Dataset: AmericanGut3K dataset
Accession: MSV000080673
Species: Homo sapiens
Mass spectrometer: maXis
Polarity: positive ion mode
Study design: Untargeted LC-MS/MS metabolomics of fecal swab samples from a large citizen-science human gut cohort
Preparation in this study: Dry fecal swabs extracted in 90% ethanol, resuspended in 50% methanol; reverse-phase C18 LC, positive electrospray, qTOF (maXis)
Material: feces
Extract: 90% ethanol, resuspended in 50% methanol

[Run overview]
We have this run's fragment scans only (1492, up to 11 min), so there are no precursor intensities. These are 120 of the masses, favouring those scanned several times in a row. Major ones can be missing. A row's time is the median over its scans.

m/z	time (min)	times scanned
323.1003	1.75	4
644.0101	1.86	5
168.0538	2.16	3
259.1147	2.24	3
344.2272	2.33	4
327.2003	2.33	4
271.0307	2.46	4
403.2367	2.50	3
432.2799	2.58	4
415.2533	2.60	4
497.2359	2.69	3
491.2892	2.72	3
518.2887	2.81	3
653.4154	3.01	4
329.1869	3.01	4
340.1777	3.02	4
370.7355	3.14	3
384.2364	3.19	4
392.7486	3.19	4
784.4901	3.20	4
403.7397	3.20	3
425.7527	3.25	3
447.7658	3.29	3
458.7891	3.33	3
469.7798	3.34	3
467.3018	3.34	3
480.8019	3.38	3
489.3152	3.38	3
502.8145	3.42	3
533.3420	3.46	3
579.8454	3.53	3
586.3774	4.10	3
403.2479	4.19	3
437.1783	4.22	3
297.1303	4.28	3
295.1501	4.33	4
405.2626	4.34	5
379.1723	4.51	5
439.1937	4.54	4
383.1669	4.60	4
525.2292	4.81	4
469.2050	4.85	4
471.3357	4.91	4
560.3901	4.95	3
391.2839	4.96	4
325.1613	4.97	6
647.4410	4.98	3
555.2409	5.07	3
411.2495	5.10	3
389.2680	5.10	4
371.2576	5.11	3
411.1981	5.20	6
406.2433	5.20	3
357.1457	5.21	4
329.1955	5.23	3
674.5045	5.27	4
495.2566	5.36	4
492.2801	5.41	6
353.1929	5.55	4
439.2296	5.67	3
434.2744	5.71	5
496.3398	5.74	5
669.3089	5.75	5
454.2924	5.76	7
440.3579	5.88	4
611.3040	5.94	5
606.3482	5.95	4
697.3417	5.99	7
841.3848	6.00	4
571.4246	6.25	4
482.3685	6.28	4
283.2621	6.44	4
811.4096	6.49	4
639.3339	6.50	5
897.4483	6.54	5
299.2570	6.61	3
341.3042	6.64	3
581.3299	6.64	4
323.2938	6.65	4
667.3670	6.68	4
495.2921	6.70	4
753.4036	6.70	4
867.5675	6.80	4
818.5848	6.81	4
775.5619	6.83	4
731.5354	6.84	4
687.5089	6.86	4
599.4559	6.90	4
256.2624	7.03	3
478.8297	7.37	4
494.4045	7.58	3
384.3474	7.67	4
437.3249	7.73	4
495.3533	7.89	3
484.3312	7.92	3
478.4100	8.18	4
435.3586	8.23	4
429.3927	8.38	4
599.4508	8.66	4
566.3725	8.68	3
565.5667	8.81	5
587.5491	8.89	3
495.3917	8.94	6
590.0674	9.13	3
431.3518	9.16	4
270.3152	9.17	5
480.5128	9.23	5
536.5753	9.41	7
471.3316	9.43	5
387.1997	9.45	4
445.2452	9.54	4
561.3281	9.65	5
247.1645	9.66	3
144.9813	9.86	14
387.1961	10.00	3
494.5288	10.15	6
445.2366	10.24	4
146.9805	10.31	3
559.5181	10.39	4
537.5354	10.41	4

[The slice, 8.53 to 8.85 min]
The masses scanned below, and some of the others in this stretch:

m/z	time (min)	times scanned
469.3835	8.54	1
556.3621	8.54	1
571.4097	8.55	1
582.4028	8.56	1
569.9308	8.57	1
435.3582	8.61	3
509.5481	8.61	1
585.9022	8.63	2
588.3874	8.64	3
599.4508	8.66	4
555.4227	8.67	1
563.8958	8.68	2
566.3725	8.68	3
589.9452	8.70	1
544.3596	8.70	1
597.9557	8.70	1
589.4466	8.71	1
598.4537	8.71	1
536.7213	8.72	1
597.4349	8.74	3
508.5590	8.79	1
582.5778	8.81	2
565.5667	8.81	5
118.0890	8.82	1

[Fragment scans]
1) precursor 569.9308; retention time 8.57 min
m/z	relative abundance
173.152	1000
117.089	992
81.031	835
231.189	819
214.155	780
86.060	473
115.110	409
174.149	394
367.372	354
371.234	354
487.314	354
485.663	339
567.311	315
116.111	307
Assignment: Small ions: 174.149 C9H20NO2+, 86.060 C4H8NO+.

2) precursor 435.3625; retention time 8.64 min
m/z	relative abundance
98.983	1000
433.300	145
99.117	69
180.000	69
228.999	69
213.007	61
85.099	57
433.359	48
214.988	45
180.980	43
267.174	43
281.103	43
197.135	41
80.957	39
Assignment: Ion C24H52O4P+, likely [M+H]+ of C24H51O4P; structure open. This scan alone may not settle the call.
Assigned peaks: 99.117 = C7H15+; 98.983 = H4O4P+
Ranked candidates for C24H51O4P [M+H]+: Tris(2-ethylhexyl)phosphate, CCCCC(CC)COP(=O)(OCC(CC)CCCC)OCC(CC)CCCC (0.27); trioctyl phosphate, CCCCCCCCOP(=O)(OCCCCCCCC)OCCCCCCCC (0.04); didodecyl hydrogen phosphate, CCCCCCCCCCCCOP(=O)(O)OCCCCCCCCCCCC (0.03); not listed (0.66)

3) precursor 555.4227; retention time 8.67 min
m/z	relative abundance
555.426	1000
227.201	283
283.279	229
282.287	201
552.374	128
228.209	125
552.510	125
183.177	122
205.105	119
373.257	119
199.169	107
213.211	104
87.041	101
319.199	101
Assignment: Best ion formula, uncertain: C30H60NaO7+.

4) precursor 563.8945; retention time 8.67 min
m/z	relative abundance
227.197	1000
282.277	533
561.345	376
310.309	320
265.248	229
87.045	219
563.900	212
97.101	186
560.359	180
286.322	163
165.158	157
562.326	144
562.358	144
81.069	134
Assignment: Small ions: 97.101 C7H13+, 87.045 C4H7O2+.

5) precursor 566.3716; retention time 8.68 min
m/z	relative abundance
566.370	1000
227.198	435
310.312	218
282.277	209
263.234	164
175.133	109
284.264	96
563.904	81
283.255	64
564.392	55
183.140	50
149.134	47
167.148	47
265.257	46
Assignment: No confident match or formula.

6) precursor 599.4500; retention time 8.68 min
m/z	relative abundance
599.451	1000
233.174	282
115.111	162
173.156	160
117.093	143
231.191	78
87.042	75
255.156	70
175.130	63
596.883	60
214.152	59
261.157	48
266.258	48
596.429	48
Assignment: Best ion formula, uncertain: C32H64NaO8+. This scan alone may not settle the call.

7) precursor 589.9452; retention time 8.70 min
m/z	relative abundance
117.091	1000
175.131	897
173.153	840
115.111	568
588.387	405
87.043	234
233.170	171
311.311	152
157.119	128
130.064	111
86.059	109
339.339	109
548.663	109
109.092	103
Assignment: Small ions: 117.091 C6H13O2+.

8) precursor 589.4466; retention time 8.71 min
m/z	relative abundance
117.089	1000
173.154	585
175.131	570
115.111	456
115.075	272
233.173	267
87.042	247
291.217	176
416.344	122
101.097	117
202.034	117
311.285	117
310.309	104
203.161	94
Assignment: Best ion formula, uncertain: C36H61O6+. This scan alone may not settle the call.

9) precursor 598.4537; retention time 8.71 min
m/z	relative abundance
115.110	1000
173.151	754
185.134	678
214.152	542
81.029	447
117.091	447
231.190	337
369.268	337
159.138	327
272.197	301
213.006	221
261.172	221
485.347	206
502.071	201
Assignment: Best ion formula, uncertain: C30H64NO10+. This scan alone may not settle the call.

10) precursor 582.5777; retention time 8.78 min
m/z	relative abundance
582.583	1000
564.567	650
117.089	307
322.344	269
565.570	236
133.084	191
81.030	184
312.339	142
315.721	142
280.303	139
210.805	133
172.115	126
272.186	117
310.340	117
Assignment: Best ion formula, uncertain: C37H76NO3+. This scan alone may not settle the call.

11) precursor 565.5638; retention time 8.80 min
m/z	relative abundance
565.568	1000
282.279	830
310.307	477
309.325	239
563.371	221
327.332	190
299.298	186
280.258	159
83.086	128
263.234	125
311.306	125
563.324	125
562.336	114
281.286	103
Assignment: Best ion formula, uncertain: C36H73N2O2+. This scan alone may not settle the call.

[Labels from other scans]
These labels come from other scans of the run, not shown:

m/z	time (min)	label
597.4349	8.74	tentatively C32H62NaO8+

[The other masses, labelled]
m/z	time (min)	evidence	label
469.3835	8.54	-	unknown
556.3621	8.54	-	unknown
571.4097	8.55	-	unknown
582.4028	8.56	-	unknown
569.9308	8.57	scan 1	unknown
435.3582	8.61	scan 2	probably C24H51O4P [M+H]+
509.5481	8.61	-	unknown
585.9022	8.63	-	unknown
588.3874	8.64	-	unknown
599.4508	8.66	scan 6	tentatively C32H64NaO8+
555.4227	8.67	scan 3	tentatively C30H60NaO7+
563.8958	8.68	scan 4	unknown
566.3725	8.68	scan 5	unknown
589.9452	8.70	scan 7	unknown
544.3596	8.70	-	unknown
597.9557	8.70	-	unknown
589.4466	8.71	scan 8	tentatively C36H61O6+
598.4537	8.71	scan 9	tentatively C30H64NO10+
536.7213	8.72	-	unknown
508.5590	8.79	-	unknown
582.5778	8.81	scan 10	tentatively C37H76NO3+
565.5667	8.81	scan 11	tentatively C36H73N2O2+
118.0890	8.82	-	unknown